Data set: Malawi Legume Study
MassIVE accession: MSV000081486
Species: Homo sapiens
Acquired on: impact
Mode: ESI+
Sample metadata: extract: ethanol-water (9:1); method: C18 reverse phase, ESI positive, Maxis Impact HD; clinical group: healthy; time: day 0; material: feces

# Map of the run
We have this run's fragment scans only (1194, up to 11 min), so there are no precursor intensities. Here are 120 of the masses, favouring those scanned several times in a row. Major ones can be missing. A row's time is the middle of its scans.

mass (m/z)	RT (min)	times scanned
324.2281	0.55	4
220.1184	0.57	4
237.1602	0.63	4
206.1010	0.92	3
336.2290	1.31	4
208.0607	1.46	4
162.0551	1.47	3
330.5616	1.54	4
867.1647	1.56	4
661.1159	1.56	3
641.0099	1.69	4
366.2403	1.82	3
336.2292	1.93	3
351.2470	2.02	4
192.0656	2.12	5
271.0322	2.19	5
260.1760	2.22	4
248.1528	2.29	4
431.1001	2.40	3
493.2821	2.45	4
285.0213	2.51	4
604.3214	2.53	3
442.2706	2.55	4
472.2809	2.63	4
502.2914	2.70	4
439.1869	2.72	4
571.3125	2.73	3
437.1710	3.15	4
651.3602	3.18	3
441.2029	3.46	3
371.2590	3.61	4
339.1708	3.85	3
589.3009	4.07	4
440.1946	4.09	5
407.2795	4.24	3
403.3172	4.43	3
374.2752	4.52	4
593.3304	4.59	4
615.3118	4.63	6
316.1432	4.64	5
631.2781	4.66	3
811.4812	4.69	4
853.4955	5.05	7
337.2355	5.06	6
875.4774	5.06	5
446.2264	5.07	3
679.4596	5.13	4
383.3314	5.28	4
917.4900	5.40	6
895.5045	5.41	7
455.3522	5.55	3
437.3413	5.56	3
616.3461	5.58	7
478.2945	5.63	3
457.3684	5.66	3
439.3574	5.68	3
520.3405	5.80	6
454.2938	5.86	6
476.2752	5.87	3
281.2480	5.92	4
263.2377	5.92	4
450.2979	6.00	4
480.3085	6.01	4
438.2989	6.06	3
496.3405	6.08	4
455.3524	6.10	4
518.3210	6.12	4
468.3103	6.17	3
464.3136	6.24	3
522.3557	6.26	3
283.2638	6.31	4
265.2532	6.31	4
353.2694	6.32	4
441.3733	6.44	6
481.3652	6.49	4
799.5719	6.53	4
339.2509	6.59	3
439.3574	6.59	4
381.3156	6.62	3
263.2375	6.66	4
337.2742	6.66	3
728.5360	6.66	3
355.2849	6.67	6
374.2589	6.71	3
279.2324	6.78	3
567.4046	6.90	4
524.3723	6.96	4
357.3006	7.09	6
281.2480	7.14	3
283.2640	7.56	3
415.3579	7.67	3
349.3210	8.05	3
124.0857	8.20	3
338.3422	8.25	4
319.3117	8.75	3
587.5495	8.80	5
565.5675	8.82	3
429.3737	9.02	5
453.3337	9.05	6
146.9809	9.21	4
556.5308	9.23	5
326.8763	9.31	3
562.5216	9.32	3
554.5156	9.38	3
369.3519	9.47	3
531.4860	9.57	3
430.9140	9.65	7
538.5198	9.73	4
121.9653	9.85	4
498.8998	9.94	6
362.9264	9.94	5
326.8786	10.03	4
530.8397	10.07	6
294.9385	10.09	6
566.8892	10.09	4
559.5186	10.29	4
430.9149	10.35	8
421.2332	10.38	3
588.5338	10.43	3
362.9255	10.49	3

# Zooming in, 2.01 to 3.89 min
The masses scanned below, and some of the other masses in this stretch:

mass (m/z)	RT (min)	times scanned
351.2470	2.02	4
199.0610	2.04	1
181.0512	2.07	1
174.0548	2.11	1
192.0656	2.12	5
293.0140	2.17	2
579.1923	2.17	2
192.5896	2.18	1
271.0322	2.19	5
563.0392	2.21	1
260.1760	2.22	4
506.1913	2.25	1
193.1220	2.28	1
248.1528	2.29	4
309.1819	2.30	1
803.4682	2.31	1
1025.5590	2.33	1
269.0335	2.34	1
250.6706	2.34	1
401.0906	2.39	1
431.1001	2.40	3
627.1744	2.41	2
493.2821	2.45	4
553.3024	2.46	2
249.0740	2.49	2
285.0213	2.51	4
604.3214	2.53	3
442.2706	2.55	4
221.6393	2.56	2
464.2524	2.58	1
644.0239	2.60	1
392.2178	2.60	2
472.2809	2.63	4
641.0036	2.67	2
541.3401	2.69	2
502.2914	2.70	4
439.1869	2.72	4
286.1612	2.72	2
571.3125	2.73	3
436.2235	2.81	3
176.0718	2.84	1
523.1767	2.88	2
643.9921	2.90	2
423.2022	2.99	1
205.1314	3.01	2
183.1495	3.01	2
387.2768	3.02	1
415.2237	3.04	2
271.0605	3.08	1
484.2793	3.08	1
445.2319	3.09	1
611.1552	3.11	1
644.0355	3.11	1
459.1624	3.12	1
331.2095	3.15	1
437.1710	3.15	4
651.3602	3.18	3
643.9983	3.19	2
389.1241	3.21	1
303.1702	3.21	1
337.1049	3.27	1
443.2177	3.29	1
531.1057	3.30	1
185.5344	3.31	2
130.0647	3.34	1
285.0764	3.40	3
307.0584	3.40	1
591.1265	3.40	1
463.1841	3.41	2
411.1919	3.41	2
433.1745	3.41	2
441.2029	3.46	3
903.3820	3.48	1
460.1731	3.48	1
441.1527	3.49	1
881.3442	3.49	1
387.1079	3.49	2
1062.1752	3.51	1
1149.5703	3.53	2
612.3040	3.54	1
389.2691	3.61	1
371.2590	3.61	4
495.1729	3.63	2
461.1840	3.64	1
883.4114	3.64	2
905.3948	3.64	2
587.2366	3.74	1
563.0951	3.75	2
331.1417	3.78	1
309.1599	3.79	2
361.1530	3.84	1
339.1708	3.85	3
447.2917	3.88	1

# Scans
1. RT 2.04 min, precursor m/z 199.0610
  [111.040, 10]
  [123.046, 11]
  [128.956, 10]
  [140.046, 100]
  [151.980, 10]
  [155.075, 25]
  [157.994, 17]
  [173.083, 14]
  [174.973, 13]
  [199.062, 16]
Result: Likely formula C9H10O5 ([M+H]+, ion C9H11O5+). Estimated probability 0.70.
Ranked candidates for C9H10O5 [M+H]+:
- Syringic acid, COc1cc(C(=O)O)cc(OC)c1O (0.33)
- 3-Hydroxy-4,5-dimethoxybenzoic acid, COc1cc(C(=O)O)cc(O)c1OC (0.11)
- something else (0.56)
Annotated peaks:
- 140.046 C7H8O3+•
- 199.062 C9H11O5+ (precursor)

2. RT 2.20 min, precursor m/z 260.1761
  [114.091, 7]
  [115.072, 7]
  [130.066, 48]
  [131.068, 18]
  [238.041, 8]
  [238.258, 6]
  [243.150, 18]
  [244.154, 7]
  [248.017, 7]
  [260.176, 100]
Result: Best ion formula, uncertain: C15H22N3O+. A better scan would help confirm this.

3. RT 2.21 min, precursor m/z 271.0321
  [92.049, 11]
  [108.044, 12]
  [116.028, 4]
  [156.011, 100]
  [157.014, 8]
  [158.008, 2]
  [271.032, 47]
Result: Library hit: sulfamethizole; C9H10N4O2S2; [M+H]+; Cc1nnc(NS(=O)(=O)c2ccc(N)cc2)s1. (Benzene and substituted derivatives).
Annotated peaks:
- 92.049 C6H6N+
- 108.044 C6H6NO+
- 116.028 C3H6N3S+
- 156.011 C6H6NO2S+
- 271.032 C9H11N4O2S2+ (precursor)

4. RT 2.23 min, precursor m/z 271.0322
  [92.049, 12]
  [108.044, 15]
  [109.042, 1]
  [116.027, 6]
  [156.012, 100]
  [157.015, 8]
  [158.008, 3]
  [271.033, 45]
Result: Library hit: sulfamethizole; C9H10N4O2S2; [M+H]+; Cc1nnc(NS(=O)(=O)c2ccc(N)cc2)s1. Compound class: Benzenoids / Benzene and substituted derivatives.
Annotated peaks:
- 92.049 C6H6N+
- 108.044 C6H6NO+
- 116.027 C3H6N3S+
- 156.012 C6H6NO2S+
- 158.008 C6H8NS2+
- 271.033 C9H11N4O2S2+ (precursor)

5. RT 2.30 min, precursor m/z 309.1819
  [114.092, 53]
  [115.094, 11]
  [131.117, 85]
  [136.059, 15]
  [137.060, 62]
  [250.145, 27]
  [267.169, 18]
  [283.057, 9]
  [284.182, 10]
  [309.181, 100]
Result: Likely formula C16H24N2O4 ([M+H]+, ion C16H25N2O4+). Estimated probability 0.96. Class: Phenols.
Ranked candidates for C16H24N2O4 [M+H]+:
- COc1cc(CCC(=O)NCCCCNC(C)=O)ccc1O (in silico) (0.12)
- something else (0.88)
Annotated peaks:
- 114.092 C6H12NO+
- 131.117 C6H15N2O+
- 137.060 C8H9O2+
- 267.169 C14H23N2O3+ (loss of C2H2O)
- 309.181 C16H25N2O4+ (precursor)

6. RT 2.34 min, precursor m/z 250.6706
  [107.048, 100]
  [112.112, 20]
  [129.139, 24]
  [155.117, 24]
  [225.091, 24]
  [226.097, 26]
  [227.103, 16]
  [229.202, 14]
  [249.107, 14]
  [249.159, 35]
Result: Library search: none. No formula scored well.

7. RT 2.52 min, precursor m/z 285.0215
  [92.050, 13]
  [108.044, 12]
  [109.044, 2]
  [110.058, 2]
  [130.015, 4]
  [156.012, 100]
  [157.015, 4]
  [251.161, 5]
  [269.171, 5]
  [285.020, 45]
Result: [M+H]+ of C10H9ClN4O2S. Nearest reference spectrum Sulfachloropyridazine, Nc1ccc(S(=O)(=O)Nc2ccc(Cl)nn2)cc1; the fit is partial, so an isomer is as likely. Alternative with the same formula: Sulfaclozine (Nc1ccc(S(=O)(=O)Nc2cncc(Cl)n2)cc1). Belongs to Benzenoids / Benzene and substituted derivatives.
Annotated peaks:
- 92.050 C6H6N+
- 108.044 C6H6NO+
- 156.012 C6H6NO2S+
- 285.020 C10H10ClN4O2S+ (precursor)

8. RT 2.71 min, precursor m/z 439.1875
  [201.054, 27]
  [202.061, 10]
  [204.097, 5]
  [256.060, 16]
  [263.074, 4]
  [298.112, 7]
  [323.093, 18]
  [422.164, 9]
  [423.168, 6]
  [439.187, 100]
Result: The ion is C24H27N2O6+. Estimated probability 0.94.
Annotated peaks:
- 201.054 C12H9O3+
- 202.061 C12H10O3+•
- 256.060 C14H10NO4+
- 323.093 C22H13NO2+•
- 423.168 C24H25NO6+•
- 439.187 C24H27N2O6+ (precursor)

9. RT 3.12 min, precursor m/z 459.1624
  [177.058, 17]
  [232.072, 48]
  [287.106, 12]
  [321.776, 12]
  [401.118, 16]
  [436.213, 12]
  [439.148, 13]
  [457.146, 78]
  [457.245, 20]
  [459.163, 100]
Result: Best ion formula, uncertain: C22H28NaO9+.

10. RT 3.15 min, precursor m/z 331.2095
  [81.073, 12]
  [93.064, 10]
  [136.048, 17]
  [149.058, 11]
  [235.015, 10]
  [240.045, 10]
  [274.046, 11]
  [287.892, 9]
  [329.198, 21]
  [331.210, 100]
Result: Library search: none. No formula scored well.

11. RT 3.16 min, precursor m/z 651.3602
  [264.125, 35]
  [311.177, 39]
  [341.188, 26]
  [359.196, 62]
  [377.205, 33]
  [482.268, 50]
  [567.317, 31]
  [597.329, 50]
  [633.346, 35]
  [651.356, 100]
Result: Likely formula C32H50N4O10 ([M+H]+, ion C32H51N4O10+). Estimated probability 0.88. Class: Carboxylic acids and derivatives.
Ranked candidates for C32H50N4O10 [M+H]+:
- CC(C)CC(NC(=O)C(Cc1ccccc1)NCC(=O)C(O)C(O)C(O)CO)C(=O)NC(CC(C)C)C(=O)N1CCCC1C(=O)O (in silico) (0.18)
- something else (0.82)
Annotated peaks:
- 264.125 C17H16N2O+•
- 359.196 C20H27N2O4+
- 377.205 C20H29N2O5+
- 482.268 C20H40N3O10+
- 597.329 C32H45N4O7+ (loss of 3 H2O)
- 633.346 C32H49N4O9+ (loss of H2O)
- 651.356 C32H51N4O10+ (precursor)

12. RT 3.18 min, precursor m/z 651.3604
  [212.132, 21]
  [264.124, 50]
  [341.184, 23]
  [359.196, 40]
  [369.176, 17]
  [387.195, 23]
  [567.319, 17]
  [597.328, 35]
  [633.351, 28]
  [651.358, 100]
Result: Likely formula C32H50N4O10 ([M+H]+, ion C32H51N4O10+). A better scan would help confirm this. Estimated probability 0.88.
Ranked candidates for C32H50N4O10 [M+H]+:
- CC(C)CC(NC(=O)C(Cc1ccccc1)NCC(=O)C(O)C(O)C(O)CO)C(=O)NC(CC(C)C)C(=O)N1CCCC1C(=O)O (in silico) (0.14)
- something else (0.86)
Annotated peaks:
- 264.124 C17H16N2O+•
- 341.184 C20H25N2O3+
- 359.196 C20H27N2O4+
- 387.195 C14H31N2O10+
- 567.319 C31H43N4O6+
- 597.328 C32H45N4O7+ (loss of 3 H2O)
- 633.351 C32H49N4O9+ (loss of H2O)
- 651.358 C32H51N4O10+ (precursor)

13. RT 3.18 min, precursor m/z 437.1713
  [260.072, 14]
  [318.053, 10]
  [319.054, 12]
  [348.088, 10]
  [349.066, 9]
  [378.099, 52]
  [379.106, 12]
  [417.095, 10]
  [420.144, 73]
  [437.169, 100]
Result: Best ion formula, uncertain: C24H25N2O6+.

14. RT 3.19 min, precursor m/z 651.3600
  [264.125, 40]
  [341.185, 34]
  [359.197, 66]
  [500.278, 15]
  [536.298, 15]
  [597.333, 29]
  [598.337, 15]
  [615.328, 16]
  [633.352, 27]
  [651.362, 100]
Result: Likely formula C32H50N4O10 ([M+H]+, ion C32H51N4O10+). Estimated probability 0.87. Class: Carboxylic acids and derivatives. A better scan would help confirm this.
Ranked candidates for C32H50N4O10 [M+H]+:
- CC(C)CC(NC(=O)C(Cc1ccccc1)NCC(=O)C(O)C(O)C(O)CO)C(=O)NC(CC(C)C)C(=O)N1CCCC1C(=O)O (in silico) (0.14)
- something else (0.86)
Annotated peaks:
- 264.125 C17H16N2O+•
- 341.185 C20H25N2O3+
- 359.197 C20H27N2O4+
- 598.337 C32H46N4O7+•
- 651.362 C32H51N4O10+ (precursor)

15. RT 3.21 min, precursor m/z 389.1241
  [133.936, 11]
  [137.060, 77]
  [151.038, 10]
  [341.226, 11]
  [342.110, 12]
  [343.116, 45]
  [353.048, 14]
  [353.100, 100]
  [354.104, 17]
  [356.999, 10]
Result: Best ion formula, uncertain: C20H21O8+. Estimated probability 0.79.
Ranked candidates for C20H20O8 [M+H]+:
- Naphthgeranine D, CC1(C)OC2=C(C(=O)c3cc(O)cc(O)c3C2=O)C2C=C(CO)C(O)C(O)C21 (0.14)
- something else (0.86)
Annotated peaks:
- 137.060 C8H9O2+
- 151.038 C8H7O3+
- 342.110 C19H18O6+•
- 343.116 C19H19O6+ (loss of CH2O2)
- 353.100 C20H17O6+ (loss of 2 H2O)

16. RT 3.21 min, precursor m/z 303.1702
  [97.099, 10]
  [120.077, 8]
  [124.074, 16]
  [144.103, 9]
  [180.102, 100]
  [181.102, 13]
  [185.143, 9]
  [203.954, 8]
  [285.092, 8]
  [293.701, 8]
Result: Best ion formula, uncertain: C17H23N2O3+. Estimated probability 0.62.
Annotated peaks:
- 180.102 C10H14NO2+

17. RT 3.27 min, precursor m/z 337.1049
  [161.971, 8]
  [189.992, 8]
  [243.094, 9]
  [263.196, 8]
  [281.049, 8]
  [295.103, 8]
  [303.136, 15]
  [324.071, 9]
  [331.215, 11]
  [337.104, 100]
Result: Best ion formula, uncertain: C18H18NaO5+. Another ion of the same compound would help confirm this.

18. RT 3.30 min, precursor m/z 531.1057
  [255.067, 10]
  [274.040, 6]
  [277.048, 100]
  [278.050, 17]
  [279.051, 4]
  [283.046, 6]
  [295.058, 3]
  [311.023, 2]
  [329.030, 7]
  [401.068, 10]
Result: The ion is C30H20NaO8+. Estimated probability 0.99.
Annotated peaks:
- 283.046 C12H11O8+

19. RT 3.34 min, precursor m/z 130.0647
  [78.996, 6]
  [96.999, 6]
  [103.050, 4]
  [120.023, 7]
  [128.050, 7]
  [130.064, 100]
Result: Best ion formula, uncertain: C9H8N+. A better scan would help confirm this.

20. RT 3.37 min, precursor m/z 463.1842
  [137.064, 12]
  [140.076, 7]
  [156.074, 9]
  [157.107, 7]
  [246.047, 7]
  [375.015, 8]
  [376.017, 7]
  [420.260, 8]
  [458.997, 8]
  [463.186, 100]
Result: Best ion formula, uncertain: C24H28N2NaO6+. A better scan would help confirm this.

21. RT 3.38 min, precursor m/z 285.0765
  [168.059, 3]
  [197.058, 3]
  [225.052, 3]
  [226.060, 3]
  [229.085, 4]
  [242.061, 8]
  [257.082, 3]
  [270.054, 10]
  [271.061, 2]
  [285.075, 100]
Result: The ion is C16H13O5+.

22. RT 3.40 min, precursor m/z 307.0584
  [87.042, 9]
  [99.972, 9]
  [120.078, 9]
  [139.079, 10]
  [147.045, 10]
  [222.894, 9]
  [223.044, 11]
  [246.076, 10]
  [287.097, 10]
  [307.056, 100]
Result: The ion is C16H12NaO5+. Another ion of the same compound would help confirm this.

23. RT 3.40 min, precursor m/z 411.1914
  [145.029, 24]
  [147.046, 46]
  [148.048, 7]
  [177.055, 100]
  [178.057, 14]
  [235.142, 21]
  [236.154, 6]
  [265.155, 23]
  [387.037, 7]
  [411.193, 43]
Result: [M+H]+ of C23H26N2O5; best candidate, uncertain: COc1cc(C=CC(=O)NCCCCNC(=O)C=Cc2ccc(O)cc2)ccc1O. Estimated probability 0.70. Class: Cinnamic acids and derivatives.
Ranked candidates for C23H26N2O5 [M+H]+:
- COc1cc(C=CC(=O)NCCCCNC(=O)C=Cc2ccc(O)cc2)ccc1O (0.70)
- Coumaroyl feruloylputrescine, COc1cc(C=CC(=O)N(CCCCN)C(=O)C=Cc2ccc(O)cc2)ccc1O (0.04)
- something else (0.26)
Annotated peaks:
- 145.029 C9H5O2+
- 177.055 C10H9O3+
- 265.155 C14H21N2O3+
- 411.193 C23H27N2O5+ (precursor)

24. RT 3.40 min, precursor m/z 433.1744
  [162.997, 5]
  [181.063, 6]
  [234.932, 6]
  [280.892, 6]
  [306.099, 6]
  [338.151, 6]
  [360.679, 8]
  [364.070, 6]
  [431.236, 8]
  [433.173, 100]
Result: Elutes with scan 23, and together they fit one molecule, C23H26N2O5, as [M+H]+ there and [M+Na]+ here. That would make the ion C23H26N2NaO5+.

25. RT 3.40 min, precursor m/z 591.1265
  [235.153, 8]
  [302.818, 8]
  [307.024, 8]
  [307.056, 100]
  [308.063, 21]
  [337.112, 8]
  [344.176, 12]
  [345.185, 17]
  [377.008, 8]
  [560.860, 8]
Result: The ion is C32H24NaO10+. Estimated probability 0.90.
Annotated peaks:
- 307.056 C16H12NaO5+

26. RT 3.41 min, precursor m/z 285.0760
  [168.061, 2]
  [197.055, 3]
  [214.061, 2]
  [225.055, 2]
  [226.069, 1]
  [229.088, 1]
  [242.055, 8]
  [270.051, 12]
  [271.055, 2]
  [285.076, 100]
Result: The ion is C16H13O5+.

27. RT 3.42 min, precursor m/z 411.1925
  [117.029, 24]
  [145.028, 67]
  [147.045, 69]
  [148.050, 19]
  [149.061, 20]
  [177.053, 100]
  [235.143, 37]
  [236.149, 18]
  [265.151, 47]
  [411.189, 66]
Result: Likely formula C23H26N2O5 ([M+H]+, ion C23H27N2O5+).

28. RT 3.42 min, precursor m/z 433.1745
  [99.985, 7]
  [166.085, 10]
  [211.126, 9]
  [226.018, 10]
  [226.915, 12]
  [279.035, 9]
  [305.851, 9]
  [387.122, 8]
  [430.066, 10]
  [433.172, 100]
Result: Elutes with scan 23, and the two masses fit one molecule, C23H26N2O5, as [M+H]+ there and [M+Na]+ here. So this ion is probably C23H26N2NaO5+.

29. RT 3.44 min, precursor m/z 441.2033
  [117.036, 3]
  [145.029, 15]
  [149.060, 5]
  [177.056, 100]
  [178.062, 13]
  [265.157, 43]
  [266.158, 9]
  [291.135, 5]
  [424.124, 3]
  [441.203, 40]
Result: The ion is C24H29N2O6+. A better scan would help confirm this.

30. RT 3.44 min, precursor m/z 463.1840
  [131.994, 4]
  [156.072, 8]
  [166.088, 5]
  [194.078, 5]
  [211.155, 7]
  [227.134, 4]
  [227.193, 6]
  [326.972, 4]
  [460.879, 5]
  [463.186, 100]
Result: The ion is C24H28N2NaO6+. A better scan would help confirm this.

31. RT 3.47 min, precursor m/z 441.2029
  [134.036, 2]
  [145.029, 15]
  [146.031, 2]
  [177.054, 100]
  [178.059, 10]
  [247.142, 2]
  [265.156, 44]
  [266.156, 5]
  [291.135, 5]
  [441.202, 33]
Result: Level 2: Diferuloyl putrescine | C24H28N2O6 | [M+H]+ | COc1cc(C=CC(=O)NCCCCNC(=O)C=Cc2ccc(O)c(OC)c2)ccc1O.
Annotated peaks:
- 145.029 C9H5O2+
- 177.054 C10H9O3+ feruloyl acylium
- 441.202 C24H29N2O6+ (precursor)

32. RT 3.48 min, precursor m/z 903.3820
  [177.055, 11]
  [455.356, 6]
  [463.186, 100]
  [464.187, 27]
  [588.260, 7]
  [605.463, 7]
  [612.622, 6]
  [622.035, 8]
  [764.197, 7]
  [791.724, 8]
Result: Comes out with scan 31, and together they fit one molecule, C24H28N2O6, as [M+H]+ there and [2M+Na]+ here. Going by this scan only: Best ion formula, uncertain: C50H48N12NaO4+. Estimated probability 0.68.
Annotated peaks:
- 177.055 C10H9O3+

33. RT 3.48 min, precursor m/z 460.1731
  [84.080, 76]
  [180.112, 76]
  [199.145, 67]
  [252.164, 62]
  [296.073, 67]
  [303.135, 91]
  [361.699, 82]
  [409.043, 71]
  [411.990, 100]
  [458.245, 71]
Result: Best ion formula, uncertain: C27H26NO6+. A better scan would help confirm this. Much of the strong signal is not assigned to this ion.

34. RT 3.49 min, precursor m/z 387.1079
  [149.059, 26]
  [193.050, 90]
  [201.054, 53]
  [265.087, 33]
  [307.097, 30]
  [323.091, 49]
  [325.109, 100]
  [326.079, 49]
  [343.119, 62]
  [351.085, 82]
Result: The ion is C20H19O8+.

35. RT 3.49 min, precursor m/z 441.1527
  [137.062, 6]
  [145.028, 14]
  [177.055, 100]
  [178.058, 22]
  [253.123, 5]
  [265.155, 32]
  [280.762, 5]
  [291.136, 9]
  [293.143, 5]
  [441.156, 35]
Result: Best ion formula, uncertain: C22H26NaO8+. Estimated probability 0.73.
Annotated peaks:
- 145.028 C9H5O2+
- 177.055 C10H9O3+
- 253.123 C17H17O2+
- 265.155 C17H22NaO+
- 291.136 C18H20NaO2+
- 441.156 C22H26NaO8+ (precursor)

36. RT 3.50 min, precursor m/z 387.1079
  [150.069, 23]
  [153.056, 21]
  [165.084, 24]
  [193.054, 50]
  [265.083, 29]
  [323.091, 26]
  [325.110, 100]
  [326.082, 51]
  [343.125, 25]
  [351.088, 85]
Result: The ion is C20H19O8+. A better scan would help confirm this. Much of the strong signal is not assigned to this ion.

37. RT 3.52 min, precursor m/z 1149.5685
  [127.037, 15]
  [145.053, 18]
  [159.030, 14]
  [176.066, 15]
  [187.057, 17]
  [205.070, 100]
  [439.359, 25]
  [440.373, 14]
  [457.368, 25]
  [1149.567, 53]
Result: The ion is C55H89O25+. A better scan would help confirm this. Estimated probability 0.94.
Annotated peaks:
- 205.070 C8H13O6+
- 439.359 C30H47O2+
- 457.368 C30H49O3+
- 1149.567 C55H89O25+ (precursor)

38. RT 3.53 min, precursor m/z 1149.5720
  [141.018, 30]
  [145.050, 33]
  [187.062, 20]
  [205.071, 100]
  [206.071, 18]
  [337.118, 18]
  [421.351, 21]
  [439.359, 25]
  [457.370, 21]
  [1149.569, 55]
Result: The ion is C55H89O25+.

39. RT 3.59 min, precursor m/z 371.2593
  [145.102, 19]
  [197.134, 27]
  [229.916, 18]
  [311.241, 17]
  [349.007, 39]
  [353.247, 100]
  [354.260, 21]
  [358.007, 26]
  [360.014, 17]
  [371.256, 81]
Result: Best ion formula, uncertain: C24H35O3+. Much of the strong signal is not assigned to this ion.

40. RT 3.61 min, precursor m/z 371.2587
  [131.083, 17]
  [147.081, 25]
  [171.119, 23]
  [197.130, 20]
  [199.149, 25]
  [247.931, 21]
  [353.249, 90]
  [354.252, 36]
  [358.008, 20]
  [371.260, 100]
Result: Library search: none. No formula scored well.

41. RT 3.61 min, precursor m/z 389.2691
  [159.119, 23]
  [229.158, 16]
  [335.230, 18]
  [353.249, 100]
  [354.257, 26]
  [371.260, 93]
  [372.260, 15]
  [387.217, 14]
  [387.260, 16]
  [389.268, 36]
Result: Likely formula C24H36O4 ([M+H]+, ion C24H37O4+).

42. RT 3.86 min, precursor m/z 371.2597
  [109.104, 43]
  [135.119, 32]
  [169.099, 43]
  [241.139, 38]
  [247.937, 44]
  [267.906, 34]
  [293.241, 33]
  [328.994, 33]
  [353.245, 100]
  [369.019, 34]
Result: The ion is C24H35O3+. A better scan would help confirm this. Much of the strong signal is not assigned to this ion.

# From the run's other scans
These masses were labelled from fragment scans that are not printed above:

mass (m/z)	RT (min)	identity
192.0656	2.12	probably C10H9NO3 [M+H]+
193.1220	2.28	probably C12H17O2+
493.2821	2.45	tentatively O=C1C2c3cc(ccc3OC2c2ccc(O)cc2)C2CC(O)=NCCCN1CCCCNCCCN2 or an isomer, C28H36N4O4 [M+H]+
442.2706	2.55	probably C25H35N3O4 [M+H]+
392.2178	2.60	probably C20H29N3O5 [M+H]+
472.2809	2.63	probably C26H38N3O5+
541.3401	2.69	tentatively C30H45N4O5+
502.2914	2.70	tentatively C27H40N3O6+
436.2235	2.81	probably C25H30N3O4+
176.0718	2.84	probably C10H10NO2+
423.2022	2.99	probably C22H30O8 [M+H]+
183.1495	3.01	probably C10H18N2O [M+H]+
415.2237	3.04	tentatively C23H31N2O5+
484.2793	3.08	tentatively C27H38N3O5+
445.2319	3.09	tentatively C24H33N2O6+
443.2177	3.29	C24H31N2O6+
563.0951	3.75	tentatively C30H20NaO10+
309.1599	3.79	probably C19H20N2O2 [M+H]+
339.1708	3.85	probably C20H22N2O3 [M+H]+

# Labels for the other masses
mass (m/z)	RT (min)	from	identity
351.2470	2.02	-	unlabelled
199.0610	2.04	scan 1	probably C9H10O5 [M+H]+
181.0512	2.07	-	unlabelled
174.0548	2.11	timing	probably [M+H-H2O]+ of the molecule that gives 192.0656 (C10H9NO3)
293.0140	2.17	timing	probably [M+Na]+ of the molecule that gives 271.0322 (putatively sulfamethizole), often an added standard
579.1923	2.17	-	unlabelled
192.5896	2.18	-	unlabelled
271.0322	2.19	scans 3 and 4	putatively sulfamethizole, C9H10N4O2S2 [M+H]+, often an added standard
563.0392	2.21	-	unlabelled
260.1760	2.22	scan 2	tentatively C15H22N3O+
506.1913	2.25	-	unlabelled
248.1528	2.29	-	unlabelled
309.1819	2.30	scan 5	probably C16H24N2O4 [M+H]+
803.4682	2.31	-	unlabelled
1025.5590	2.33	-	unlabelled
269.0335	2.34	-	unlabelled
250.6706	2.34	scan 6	unlabelled
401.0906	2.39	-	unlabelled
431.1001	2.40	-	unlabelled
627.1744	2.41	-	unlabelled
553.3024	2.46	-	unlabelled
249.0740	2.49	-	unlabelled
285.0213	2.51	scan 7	tentatively Sulfachloropyridazine or an isomer, C10H9ClN4O2S [M+H]+, often an added standard
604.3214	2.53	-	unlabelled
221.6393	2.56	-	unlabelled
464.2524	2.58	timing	probably [M+Na]+ of the molecule that gives 442.2706 (C25H35N3O4)
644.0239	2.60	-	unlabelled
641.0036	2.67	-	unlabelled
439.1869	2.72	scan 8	C24H27N2O6+
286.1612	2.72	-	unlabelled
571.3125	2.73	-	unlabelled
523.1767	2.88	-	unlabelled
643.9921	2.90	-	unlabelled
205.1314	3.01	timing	probably [M+Na]+ of the molecule that gives 183.1495 (C10H18N2O)
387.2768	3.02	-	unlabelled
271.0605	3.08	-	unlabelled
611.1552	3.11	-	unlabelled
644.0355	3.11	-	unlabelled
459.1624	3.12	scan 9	tentatively C22H28NaO9+
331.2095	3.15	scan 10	unlabelled
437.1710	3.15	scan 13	tentatively C24H25N2O6+
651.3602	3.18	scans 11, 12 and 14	probably C32H50N4O10 [M+H]+
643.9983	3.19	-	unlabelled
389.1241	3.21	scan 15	tentatively C20H21O8+
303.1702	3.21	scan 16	tentatively C17H23N2O3+
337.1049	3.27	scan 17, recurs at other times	tentatively C18H18NaO5+ (perhaps background, or a peak's tail)
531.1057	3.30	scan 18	C30H20NaO8+
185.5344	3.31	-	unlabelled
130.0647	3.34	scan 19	tentatively C9H8N+
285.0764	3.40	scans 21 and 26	probably C16H13O5+
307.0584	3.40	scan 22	probably C16H12NaO5+
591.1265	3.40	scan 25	C32H24NaO10+
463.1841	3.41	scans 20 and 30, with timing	probably [M+Na]+ of the molecule that gives 441.2029 (putatively Diferuloyl putrescine)
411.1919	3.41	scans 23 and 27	tentatively COc1cc(C=CC(=O)NCCCCNC(=O)C=Cc2ccc(O)cc2)ccc1O, C23H26N2O5 [M+H]+
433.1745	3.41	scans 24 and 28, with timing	probably [M+Na]+ of the molecule that gives 411.1919 (C23H26N2O5)
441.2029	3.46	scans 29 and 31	putatively Diferuloyl putrescine, C24H28N2O6 [M+H]+
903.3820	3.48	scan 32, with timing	tentatively C50H48N12NaO4+, though it may just be [2M+Na]+ of the molecule that gives 441.2029 (putatively Diferuloyl putrescine)
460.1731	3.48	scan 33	tentatively C27H26NO6+ (the spectrum may be mixed)
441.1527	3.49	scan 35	tentatively C22H26NaO8+
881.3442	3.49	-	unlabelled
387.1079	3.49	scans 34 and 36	probably C20H19O8+
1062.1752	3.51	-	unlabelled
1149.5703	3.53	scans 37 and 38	probably C55H89O25+
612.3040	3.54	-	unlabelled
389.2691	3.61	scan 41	probably C24H36O4 [M+H]+
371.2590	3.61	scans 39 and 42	tentatively C24H35O3+ (the spectrum may be mixed)
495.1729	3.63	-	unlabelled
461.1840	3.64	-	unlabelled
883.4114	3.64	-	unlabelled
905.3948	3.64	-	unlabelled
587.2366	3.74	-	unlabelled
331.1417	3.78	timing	probably [M+Na]+ of the molecule that gives 309.1599 (C19H20N2O2)
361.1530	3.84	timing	probably [M+Na]+ of the molecule that gives 339.1708 (C20H22N2O3)
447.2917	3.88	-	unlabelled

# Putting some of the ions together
- At 2.12 min, 2 masses probably come from one molecule, C10H9NO3: 192.0656 [M+H]+ and 174.0548 [M+H-H2O]+.
- At 2.19 min, 2 masses probably come from one molecule, putatively sulfamethizole (C9H10N4O2S2), often an added standard: 271.0322 [M+H]+ and 293.0140 [M+Na]+.
- At 2.55 min, 2 masses probably come from one molecule, C25H35N3O4: 442.2706 [M+H]+ and 464.2524 [M+Na]+.
- At 3.01 min, 2 masses probably come from one molecule, C10H18N2O: 183.1495 [M+H]+ and 205.1314 [M+Na]+.
- At 3.41 min, 2 masses probably come from one molecule, tentatively COc1cc(C=CC(=O)NCCCCNC(=O)C=Cc2ccc(O)cc2)ccc1O (C23H26N2O5): 411.1919 [M+H]+ and 433.1745 [M+Na]+.
- At 3.46 min, 2 masses probably come from one molecule, putatively Diferuloyl putrescine (C24H28N2O6): 441.2029 [M+H]+ and 463.1841 [M+Na]+.
- At 3.79 min, 2 masses probably come from one molecule, C19H20N2O2: 309.1599 [M+H]+ and 331.1417 [M+Na]+.
- At 3.85 min, 2 masses probably come from one molecule, C20H22N2O3: 339.1708 [M+H]+ and 361.1530 [M+Na]+.